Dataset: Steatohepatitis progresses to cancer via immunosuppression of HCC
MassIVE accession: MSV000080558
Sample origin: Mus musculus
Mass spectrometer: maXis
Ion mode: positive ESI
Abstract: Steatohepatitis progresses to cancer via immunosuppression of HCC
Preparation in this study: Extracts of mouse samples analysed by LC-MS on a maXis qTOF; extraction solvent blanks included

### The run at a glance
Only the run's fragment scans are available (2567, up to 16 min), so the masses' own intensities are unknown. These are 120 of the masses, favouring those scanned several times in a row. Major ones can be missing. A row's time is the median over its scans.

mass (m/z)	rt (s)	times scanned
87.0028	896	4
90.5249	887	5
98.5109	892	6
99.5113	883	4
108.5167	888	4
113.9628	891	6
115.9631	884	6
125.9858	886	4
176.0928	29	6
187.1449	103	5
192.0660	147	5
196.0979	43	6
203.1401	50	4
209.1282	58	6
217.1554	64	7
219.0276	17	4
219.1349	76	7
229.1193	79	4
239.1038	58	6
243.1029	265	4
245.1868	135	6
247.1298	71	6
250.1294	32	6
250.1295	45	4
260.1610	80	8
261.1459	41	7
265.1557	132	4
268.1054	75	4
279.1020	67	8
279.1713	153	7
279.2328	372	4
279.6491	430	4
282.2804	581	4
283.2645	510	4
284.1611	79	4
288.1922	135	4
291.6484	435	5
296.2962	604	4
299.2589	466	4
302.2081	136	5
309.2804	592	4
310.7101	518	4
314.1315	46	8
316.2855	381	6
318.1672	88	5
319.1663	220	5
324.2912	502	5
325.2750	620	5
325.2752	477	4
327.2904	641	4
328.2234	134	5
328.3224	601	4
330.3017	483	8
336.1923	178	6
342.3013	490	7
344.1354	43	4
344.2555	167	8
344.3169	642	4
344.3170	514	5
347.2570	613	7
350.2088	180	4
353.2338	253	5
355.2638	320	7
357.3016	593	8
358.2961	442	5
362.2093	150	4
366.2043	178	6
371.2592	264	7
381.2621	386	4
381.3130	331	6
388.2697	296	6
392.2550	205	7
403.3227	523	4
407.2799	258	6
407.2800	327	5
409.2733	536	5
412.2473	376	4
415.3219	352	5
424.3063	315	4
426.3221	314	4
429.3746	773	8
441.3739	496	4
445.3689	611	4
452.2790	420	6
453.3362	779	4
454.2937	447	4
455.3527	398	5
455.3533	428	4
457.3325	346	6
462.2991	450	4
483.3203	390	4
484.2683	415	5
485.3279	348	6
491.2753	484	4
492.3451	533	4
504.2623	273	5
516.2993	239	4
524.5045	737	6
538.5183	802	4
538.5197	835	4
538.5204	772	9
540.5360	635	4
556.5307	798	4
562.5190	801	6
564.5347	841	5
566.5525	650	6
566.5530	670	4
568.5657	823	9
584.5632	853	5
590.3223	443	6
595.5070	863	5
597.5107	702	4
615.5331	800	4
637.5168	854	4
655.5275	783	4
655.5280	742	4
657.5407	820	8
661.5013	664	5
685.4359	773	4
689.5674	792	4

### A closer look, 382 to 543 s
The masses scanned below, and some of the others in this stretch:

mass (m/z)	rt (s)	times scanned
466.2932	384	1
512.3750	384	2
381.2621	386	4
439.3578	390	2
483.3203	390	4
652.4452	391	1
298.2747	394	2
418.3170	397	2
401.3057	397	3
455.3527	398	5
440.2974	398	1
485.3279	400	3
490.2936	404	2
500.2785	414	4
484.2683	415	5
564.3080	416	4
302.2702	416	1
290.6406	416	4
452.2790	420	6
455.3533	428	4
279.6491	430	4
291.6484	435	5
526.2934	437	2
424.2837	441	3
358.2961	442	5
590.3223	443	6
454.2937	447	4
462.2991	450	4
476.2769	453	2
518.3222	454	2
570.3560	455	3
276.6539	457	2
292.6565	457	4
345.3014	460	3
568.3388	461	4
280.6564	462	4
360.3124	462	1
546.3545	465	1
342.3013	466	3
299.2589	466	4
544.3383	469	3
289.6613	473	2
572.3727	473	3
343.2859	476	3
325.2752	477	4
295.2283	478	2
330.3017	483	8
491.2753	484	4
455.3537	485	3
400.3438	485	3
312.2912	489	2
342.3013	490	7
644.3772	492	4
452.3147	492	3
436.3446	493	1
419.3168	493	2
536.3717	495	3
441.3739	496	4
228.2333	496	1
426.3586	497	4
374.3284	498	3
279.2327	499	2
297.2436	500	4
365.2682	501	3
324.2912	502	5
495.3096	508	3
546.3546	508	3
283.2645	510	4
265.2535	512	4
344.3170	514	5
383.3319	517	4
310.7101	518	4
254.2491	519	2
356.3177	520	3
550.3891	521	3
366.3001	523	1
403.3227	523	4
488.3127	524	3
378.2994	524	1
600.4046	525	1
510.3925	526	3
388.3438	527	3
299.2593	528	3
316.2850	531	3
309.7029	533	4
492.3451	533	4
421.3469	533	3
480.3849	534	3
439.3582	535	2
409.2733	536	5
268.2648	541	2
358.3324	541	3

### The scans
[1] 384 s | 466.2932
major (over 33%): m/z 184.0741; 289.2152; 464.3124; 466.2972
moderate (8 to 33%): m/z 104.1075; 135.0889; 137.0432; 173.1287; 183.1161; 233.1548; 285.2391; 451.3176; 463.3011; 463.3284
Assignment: Lipid: LPC 14:1 (C22H44NO7P, [M+H]+).
Assigned peaks:
104.1075 = C5H14NO+
183.1161 = C14H15+
233.1548 = C15H21O2+
289.2152 = C19H29O2+
466.2972 = C22H45NO7P+ precursor

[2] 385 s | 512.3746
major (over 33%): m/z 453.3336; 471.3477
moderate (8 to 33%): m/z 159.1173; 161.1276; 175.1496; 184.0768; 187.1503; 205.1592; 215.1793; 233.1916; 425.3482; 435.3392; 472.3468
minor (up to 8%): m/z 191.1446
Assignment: Composition C32H50NO4+; not identified further. This ion alone may not settle the call.
Assigned peaks:
159.1173 = C12H15+
184.0768 = C12H10NO+
205.1592 = C14H21O+
215.1793 = C16H23+
233.1916 = C16H25O+
453.3336 = C30H45O3+ (loss of C2H5NO)
471.3477 = C30H47O4+ (loss of C2H3N)

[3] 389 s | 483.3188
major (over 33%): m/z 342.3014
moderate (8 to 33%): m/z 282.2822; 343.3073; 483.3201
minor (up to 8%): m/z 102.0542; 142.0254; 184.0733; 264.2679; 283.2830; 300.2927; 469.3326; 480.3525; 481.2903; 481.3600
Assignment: Composition C22H48N2O7P+; not identified further.
Assigned peaks:
102.0542 = C4H8NO2+
184.0733 = C5H15NO4P+
264.2679 = C18H34N+
342.3014 = C20H40NO3+
483.3201 = C22H48N2O7P+ precursor

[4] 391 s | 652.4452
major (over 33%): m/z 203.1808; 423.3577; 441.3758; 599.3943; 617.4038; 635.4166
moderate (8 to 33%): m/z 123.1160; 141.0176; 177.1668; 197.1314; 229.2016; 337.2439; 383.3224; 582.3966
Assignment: Tentative composition C36H62NO9+.
Assigned peaks:
123.1160 = C9H15+
141.0176 = C6H5O4+
197.1314 = C15H17+
203.1808 = C15H23+
441.3758 = C30H49O2+
582.3966 = C32H56NO8+ (loss of C4H6O)
599.3943 = C36H55O7+ (loss of 2 H2O + NH3)
617.4038 = C36H57O8+ (loss of H2O + NH3)
635.4166 = C36H59O9+ (loss of NH3)

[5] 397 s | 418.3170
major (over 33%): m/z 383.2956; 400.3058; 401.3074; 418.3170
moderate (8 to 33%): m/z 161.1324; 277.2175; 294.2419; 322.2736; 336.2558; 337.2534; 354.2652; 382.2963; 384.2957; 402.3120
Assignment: Composition C22H44NO6+; not identified further.

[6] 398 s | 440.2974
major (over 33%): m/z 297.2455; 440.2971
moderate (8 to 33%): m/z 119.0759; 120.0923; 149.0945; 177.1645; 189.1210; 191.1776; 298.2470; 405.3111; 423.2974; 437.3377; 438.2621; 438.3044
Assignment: Tentative composition C22H43NNaO6+. This ion alone may not settle the call.

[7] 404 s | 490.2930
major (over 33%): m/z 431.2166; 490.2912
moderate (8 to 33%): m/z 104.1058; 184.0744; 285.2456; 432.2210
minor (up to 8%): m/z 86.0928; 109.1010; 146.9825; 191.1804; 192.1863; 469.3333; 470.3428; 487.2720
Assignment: Level 3: C22H46NO7P | [M+Na]+ | LPC 14:0 or isomer. (lysophosphatidylcholine).
Assigned peaks:
104.1058 = C5H14NO+
109.1010 = C8H13+
146.9825 = C2H5NaO4P+
431.2166 = C19H37NaO7P+ (loss of C3H9N)
490.2912 = C22H46NNaO7P+ precursor

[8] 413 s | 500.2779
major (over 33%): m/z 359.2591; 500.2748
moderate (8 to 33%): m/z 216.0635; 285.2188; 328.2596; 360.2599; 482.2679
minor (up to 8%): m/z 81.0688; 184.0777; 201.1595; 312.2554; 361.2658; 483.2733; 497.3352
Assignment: Composition C25H43NO7P+; not identified further. Likely class: Glycerophospholipids.
Assigned peaks:
81.0688 = C6H9+
285.2188 = C20H29O+
312.2554 = C18H34NO3+
359.2591 = C23H35O3+
482.2679 = C25H41NO6P+ (loss of H2O)
500.2748 = C25H43NO7P+ precursor

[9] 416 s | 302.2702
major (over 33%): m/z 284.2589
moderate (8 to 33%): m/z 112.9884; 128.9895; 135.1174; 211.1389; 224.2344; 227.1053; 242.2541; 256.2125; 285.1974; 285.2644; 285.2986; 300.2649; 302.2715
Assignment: Tentative composition C17H36NO3+.

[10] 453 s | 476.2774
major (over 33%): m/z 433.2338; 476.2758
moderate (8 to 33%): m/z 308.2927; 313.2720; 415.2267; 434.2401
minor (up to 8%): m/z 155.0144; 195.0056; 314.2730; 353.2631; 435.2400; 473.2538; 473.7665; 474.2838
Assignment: Probably LPE 16:0, C21H44NO7P, as [M+Na]+.
Assigned peaks:
313.2720 = C19H37O3+
353.2631 = C19H38NaO4+
433.2338 = C19H39NaO7P+ (loss of C2H5N)
476.2758 = C21H44NNaO7P+ precursor

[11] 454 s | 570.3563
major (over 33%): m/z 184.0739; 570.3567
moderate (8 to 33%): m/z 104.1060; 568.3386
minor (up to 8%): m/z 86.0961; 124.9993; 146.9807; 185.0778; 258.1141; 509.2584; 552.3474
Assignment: C30H53NO7P+; most likely C30H52NO7P as [M+H]+. No structure assigned.
Assigned peaks:
104.1060 = C5H14NO+
124.9993 = C2H6O4P+
184.0739 = C5H15NO4P+
552.3474 = C30H51NO6P+ (loss of H2O)
570.3567 = C30H53NO7P+ precursor

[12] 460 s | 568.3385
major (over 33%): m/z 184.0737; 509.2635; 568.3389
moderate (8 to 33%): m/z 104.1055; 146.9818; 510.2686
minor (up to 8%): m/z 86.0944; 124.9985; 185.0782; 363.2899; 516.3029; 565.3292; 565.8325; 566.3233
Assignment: Tentative composition C28H52NNaO7P+. Likely class: Glycerophospholipids.
Assigned peaks:
104.1055 = C5H14NO+
146.9818 = C2H5NaO4P+
363.2899 = C23H39O3+
509.2635 = C25H43NaO7P+ (loss of C3H9N)
516.3029 = C24H48NNaO7P+ (loss of C4H4)
568.3389 = C28H52NNaO7P+ precursor

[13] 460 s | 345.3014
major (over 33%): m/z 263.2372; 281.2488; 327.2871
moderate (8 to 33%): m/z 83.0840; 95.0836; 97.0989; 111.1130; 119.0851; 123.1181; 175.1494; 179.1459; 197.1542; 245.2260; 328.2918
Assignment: Composition C20H41O4+; not identified further. This scan alone may not settle the call.
Assigned peaks:
119.0851 = C9H11+
123.1181 = C9H15+
175.1494 = C13H19+
245.2260 = C18H29+
263.2372 = C18H31O+
281.2488 = C18H33O2+
327.2871 = C20H39O3+ (loss of H2O)

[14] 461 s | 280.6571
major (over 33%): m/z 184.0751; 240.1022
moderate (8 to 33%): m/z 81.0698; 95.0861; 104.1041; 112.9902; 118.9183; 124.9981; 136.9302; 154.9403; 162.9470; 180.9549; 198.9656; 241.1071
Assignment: Likely inorganic or metal-containing ion. This scan alone may not settle the call.

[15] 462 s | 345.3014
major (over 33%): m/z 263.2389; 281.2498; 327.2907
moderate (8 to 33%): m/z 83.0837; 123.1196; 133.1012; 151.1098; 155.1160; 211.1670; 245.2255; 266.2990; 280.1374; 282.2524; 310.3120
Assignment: Composition C20H41O4+; not identified further. Much of the strong signal is not assigned to this ion.

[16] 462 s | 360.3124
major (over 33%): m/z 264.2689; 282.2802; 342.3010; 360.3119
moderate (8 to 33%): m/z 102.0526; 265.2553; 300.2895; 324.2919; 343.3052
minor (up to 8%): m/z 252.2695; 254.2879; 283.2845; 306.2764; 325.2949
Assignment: Level 3: C20H41NO4 | [M+H]+ | Cer 20:0;O3 or isomer. Class: ceramide.
Assigned peaks:
252.2695 = C17H34N+
264.2689 = C18H34N+
282.2802 = C18H36NO+ (loss of C2H6O3)
300.2895 = C18H38NO2+ (loss of C2H4O2)
306.2764 = C20H36NO+ (loss of 3 H2O)
324.2919 = C20H38NO2+ (loss of 2 H2O)
342.3010 = C20H40NO3+ (loss of H2O)
360.3119 = C20H42NO4+ precursor

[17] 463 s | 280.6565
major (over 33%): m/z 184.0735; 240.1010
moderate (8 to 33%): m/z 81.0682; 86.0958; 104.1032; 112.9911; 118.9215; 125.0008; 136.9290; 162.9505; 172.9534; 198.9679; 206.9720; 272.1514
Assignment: Likely inorganic or metal-containing ion. This scan alone may not settle the call.

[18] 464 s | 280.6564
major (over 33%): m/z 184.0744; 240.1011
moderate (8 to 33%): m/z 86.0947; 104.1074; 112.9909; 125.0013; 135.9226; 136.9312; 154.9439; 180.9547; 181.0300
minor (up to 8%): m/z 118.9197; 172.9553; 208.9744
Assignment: Likely inorganic or metal-containing ion. This scan alone may not settle the call.

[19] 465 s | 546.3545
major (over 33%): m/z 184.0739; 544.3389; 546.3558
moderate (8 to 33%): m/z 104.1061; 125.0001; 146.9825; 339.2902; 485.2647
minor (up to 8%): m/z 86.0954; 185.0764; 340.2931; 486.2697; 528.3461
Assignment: A weak lead: LPC 20:3, C28H52NO7P, [M+H]+.
Assigned peaks:
86.0954 = C5H12N+
104.1061 = C5H14NO+
125.0001 = C2H6O4P+
184.0739 = C5H15NO4P+
339.2902 = C21H39O3+
546.3558 = C28H53NO7P+ precursor

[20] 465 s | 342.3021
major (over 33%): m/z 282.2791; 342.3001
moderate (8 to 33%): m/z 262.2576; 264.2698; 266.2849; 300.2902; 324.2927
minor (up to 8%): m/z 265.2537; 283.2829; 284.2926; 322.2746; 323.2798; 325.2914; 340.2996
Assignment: Appears at about the same time as scan 16, and together they fit one molecule, C20H41NO4, as [M+H]+ there and [M+H-H2O]+ here. That would make the ion C20H40NO3+.
Assigned peaks:
264.2698 = C18H34N+ (loss of C2H6O3)
265.2537 = C18H33O+ (loss of C2H7NO2)
266.2849 = C18H36N+ (loss of C2H4O3)
282.2791 = C18H36NO+ (loss of C2H4O2)
284.2926 = C18H38NO+ (loss of C2H2O2)
300.2902 = C18H38NO2+ (loss of C2H2O)
342.3001 = C20H40NO3+ precursor

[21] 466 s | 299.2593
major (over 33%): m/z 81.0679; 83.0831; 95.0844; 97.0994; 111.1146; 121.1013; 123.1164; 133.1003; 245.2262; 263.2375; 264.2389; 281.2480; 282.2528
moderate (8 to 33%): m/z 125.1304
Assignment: Composition C18H35O3+; not identified further.

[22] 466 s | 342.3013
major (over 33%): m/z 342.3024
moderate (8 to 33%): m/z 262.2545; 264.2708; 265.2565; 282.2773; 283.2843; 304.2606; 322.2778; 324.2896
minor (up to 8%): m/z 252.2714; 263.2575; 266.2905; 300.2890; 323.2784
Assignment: Elutes with scan 16, and the two masses fit one molecule, C20H41NO4, as [M+H]+ there and [M+H-H2O]+ here. So this ion is probably C20H40NO3+.

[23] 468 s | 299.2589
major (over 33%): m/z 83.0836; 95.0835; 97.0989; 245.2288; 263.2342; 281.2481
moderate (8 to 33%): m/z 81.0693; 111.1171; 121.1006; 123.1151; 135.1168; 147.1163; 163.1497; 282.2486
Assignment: Composition C18H35O3+; not identified further. This scan alone may not settle the call.

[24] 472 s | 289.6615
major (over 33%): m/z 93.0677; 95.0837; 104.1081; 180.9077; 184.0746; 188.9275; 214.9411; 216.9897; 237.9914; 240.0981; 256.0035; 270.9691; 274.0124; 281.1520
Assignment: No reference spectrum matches. Formula: undetermined.

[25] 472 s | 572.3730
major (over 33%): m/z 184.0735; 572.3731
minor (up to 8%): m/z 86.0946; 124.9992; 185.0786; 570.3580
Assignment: A weak lead: LPC 22:4, C30H54NO7P, [M+H]+.
Assigned peaks:
124.9992 = C2H6O4P+
184.0735 = C5H15NO4P+
572.3731 = C30H55NO7P+ precursor

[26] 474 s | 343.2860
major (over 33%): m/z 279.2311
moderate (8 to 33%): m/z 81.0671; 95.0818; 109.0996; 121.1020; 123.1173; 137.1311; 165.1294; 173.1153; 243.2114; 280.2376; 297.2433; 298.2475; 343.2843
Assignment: C20H39O4+; most likely C20H38O4 as [M+H]+. No structure assigned. Likely class: Fatty Acyls.
Assigned peaks:
121.1020 = C9H13+
123.1173 = C9H15+
137.1311 = C10H17+
243.2114 = C18H27+
279.2311 = C18H31O2+
297.2433 = C18H33O3+ (loss of C2H6O)
343.2843 = C20H39O4+ precursor

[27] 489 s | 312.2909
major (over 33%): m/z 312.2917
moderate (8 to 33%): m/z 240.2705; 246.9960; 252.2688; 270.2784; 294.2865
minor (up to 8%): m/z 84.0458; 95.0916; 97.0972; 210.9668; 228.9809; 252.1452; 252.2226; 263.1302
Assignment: Tentative composition C19H38NO2+.

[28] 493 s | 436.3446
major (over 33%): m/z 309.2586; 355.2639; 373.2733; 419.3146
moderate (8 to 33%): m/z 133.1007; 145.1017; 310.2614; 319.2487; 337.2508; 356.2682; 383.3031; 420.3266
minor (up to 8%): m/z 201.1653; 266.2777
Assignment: C26H46NO4+; most likely C26H42O4 as [M+NH4]+. No structure assigned. Likely class: Steroids and steroid derivatives.
Assigned peaks:
133.1007 = C10H13+
145.1017 = C11H13+
201.1653 = C15H21+
309.2586 = C23H33+
337.2508 = C24H33O+
355.2639 = C24H35O2+
373.2733 = C24H37O3+
419.3146 = C26H43O4+ (loss of NH3)
Chance of each structure for C26H42O4 [M+NH4]+:
CCOC(=O)CCC(C)C1CCC2C3CCC4CC(O)CCC4(C)C3CC(=O)C12C (in silico): 0.10
something else: 0.90

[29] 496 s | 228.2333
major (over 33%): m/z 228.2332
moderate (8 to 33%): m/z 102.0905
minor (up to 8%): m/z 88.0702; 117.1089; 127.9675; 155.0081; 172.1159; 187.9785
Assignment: Tentative composition C14H30NO+.

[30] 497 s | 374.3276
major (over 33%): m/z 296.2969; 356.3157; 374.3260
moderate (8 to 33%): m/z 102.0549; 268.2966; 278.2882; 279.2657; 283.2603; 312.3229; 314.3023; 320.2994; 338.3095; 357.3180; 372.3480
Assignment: Composition C21H44NO4+; not identified further.
Assigned peaks:
102.0549 = C4H8NO2+
279.2657 = C19H35O+
296.2969 = C19H38NO+ (loss of C2H6O3)
356.3157 = C21H42NO3+ (loss of H2O)
374.3260 = C21H44NO4+ precursor

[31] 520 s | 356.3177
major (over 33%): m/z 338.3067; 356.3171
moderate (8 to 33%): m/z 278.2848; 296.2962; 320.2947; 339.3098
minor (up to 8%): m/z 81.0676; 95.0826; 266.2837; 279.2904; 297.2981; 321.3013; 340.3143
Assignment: A weak lead: Cer 21:1;O2, C21H41NO3, [M+H]+.
Assigned peaks:
278.2848 = C19H36N+ (loss of C2H6O3)
296.2962 = C19H38NO+ (loss of C2H4O2)
320.2947 = C21H38NO+ (loss of 2 H2O)
338.3067 = C21H40NO2+ (loss of H2O)
356.3171 = C21H42NO3+ precursor

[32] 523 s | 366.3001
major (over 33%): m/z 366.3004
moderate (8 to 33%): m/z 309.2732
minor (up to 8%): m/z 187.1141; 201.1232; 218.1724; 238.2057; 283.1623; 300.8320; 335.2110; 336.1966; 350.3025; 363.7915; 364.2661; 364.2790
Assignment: Composition C20H41NNaO3+; not identified further. This ion alone may not settle the call.

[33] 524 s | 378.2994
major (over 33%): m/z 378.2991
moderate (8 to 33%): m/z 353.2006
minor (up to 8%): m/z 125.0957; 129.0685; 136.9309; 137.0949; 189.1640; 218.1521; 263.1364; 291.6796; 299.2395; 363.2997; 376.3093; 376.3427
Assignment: Elutes with scan 31, and together they fit one molecule, C21H41NO3, as [M+H]+ there and [M+Na]+ here. So this ion is probably C21H41NNaO3+.

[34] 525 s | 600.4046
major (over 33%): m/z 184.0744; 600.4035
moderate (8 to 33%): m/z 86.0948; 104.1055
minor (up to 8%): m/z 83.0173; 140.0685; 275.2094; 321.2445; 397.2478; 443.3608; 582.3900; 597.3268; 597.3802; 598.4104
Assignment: LPC 24:4, C32H58NO7P, [M+H]+; lysophosphatidylcholine by its class-specific fragments. Double-bond position and branching are not determined.
Assigned peaks:
397.2478 = C22H38O4P+
582.3900 = C32H57NO6P+ (loss of H2O)
600.4035 = C32H59NO7P+ precursor

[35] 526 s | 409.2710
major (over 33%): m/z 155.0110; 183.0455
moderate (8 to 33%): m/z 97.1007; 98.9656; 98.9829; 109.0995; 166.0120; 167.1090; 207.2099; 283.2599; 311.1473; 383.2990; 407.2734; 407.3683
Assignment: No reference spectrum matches. Formula: undetermined. Fragments with one fitting formula: 97.1007 C7H13+.

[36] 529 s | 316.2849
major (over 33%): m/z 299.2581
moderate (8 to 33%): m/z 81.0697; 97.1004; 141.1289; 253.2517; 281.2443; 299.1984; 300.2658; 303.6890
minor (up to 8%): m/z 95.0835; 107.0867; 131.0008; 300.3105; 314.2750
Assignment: C18H38NO3+; most likely C18H34O3 as [M+NH4]+. No structure assigned. Likely class: Fatty Acyls.
Assigned peaks:
81.0697 = C6H9+
97.1004 = C7H13+
107.0867 = C8H11+
253.2517 = C17H33O+ (loss of CH5NO2)
299.2581 = C18H35O3+ (loss of NH3)
Chance of each structure for C18H34O3 [M+NH4]+:
10-Oxooctadecanoic acid, CCCCCCCCC(=O)CCCCCCCCC(=O)O: 0.27
FA 18:1+1O, CCCCCCCCC1OC1CCCCCCCC(=O)O: 0.05
something else: 0.68

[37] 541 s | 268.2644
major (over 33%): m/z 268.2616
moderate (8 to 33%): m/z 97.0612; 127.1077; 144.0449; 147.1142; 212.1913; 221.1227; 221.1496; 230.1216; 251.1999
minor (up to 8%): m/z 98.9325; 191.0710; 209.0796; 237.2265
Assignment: Tentative composition C17H34NO+. This scan alone may not settle the call.

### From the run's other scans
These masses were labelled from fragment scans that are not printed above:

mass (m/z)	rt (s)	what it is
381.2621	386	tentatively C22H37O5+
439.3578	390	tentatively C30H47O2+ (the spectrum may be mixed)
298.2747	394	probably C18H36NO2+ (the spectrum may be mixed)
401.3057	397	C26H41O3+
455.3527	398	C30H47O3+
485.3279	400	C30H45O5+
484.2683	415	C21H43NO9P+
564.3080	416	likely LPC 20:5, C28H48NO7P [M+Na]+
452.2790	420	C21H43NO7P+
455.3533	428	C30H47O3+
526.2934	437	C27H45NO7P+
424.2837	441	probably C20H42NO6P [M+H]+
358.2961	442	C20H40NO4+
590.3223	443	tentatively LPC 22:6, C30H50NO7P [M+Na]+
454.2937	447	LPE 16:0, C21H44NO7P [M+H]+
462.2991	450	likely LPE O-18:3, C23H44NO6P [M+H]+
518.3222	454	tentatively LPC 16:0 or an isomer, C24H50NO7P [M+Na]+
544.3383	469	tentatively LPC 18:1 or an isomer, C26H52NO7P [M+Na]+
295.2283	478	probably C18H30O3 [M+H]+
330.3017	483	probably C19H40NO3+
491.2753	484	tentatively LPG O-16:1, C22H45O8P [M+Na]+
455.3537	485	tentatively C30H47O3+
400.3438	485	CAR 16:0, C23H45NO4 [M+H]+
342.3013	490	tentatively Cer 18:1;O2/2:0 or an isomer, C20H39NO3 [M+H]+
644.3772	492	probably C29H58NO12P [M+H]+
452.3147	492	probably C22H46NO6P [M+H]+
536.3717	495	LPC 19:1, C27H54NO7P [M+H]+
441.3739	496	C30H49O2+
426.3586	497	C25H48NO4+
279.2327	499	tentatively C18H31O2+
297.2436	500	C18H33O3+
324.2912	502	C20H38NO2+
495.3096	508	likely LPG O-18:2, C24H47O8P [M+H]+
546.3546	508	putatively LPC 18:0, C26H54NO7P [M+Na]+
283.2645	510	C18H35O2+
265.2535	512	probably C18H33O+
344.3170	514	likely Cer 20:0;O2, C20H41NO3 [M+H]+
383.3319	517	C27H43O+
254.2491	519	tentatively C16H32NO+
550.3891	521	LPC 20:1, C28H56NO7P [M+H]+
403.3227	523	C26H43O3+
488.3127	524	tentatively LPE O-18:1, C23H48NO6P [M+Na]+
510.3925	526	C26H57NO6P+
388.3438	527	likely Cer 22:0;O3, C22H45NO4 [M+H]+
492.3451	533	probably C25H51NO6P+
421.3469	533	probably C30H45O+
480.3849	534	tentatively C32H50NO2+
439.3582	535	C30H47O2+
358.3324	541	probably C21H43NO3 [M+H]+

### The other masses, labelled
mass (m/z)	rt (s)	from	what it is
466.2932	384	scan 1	LPC 14:1, C22H44NO7P [M+H]+
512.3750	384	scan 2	probably C32H50NO4+
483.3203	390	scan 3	C22H48N2O7P+
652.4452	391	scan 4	tentatively C36H62NO9+
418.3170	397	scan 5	probably C22H44NO6+
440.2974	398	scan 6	tentatively C22H43NNaO6+
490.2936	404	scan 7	tentatively LPC 14:0 or an isomer, C22H46NO7P [M+Na]+
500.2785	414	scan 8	C25H43NO7P+
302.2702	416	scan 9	tentatively C17H36NO3+
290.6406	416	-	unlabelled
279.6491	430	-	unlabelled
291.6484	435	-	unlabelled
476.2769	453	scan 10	likely LPE 16:0, C21H44NO7P [M+Na]+
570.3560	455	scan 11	probably C30H52NO7P [M+H]+
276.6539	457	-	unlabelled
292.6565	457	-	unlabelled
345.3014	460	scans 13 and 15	probably C20H41O4+
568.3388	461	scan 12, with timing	probably [M+Na]+ of the molecule that gives 546.3545 (tentatively LPC 20:3)
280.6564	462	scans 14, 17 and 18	probably an inorganic or metal-containing ion
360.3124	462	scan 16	tentatively Cer 20:0;O3 or an isomer, C20H41NO4 [M+H]+
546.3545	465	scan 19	tentatively LPC 20:3, C28H52NO7P [M+H]+
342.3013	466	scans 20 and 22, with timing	probably [M+H-H2O]+ of the molecule that gives 360.3124 (tentatively Cer 20:0;O3 or an isomer)
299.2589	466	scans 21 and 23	probably C18H35O3+
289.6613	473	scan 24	unlabelled
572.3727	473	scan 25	tentatively LPC 22:4, C30H54NO7P [M+H]+
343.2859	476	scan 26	probably C20H38O4 [M+H]+
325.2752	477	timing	probably [M+H-H2O]+ of the molecule that gives 343.2859 (C20H38O4)
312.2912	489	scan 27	tentatively C19H38NO2+
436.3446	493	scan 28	probably C26H42O4 [M+NH4]+
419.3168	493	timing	probably [M+H]+ of the molecule that gives 436.3446 (C26H42O4)
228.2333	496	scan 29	tentatively C14H30NO+
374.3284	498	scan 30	C21H44NO4+
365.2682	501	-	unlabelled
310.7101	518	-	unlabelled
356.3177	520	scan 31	tentatively Cer 21:1;O2, C21H41NO3 [M+H]+
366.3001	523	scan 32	probably C20H41NNaO3+
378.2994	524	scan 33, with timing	probably [M+Na]+ of the molecule that gives 356.3177 (tentatively Cer 21:1;O2)
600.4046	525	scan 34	LPC 24:4, C32H58NO7P [M+H]+
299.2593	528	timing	probably [M+H]+ of the molecule that gives 316.2850 (C18H34O3)
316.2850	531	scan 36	probably C18H34O3 [M+NH4]+
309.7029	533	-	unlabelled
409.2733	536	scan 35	unlabelled
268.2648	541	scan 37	tentatively C17H34NO+

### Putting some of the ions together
- At 462 s, 2 masses probably come from one molecule, tentatively Cer 20:0;O3 or an isomer (C20H41NO4): 360.3124 [M+H]+ and 342.3013 [M+H-H2O]+.
- At 465 s, 2 masses probably come from one molecule, tentatively LPC 20:3 (C28H52NO7P): 546.3545 [M+H]+ and 568.3388 [M+Na]+.
- At 476 s, 2 masses probably come from one molecule, C20H38O4: 343.2859 [M+H]+ and 325.2752 [M+H-H2O]+.
- At 493 s, 2 masses probably come from one molecule, C26H42O4: 436.3446 [M+NH4]+ and 419.3168 [M+H]+.
- At 520 s, 2 masses probably come from one molecule, tentatively Cer 21:1;O2 (C21H41NO3): 356.3177 [M+H]+ and 378.2994 [M+Na]+.
- At 531 s, 2 masses probably come from one molecule, C18H34O3: 316.2850 [M+NH4]+ and 299.2593 [M+H]+.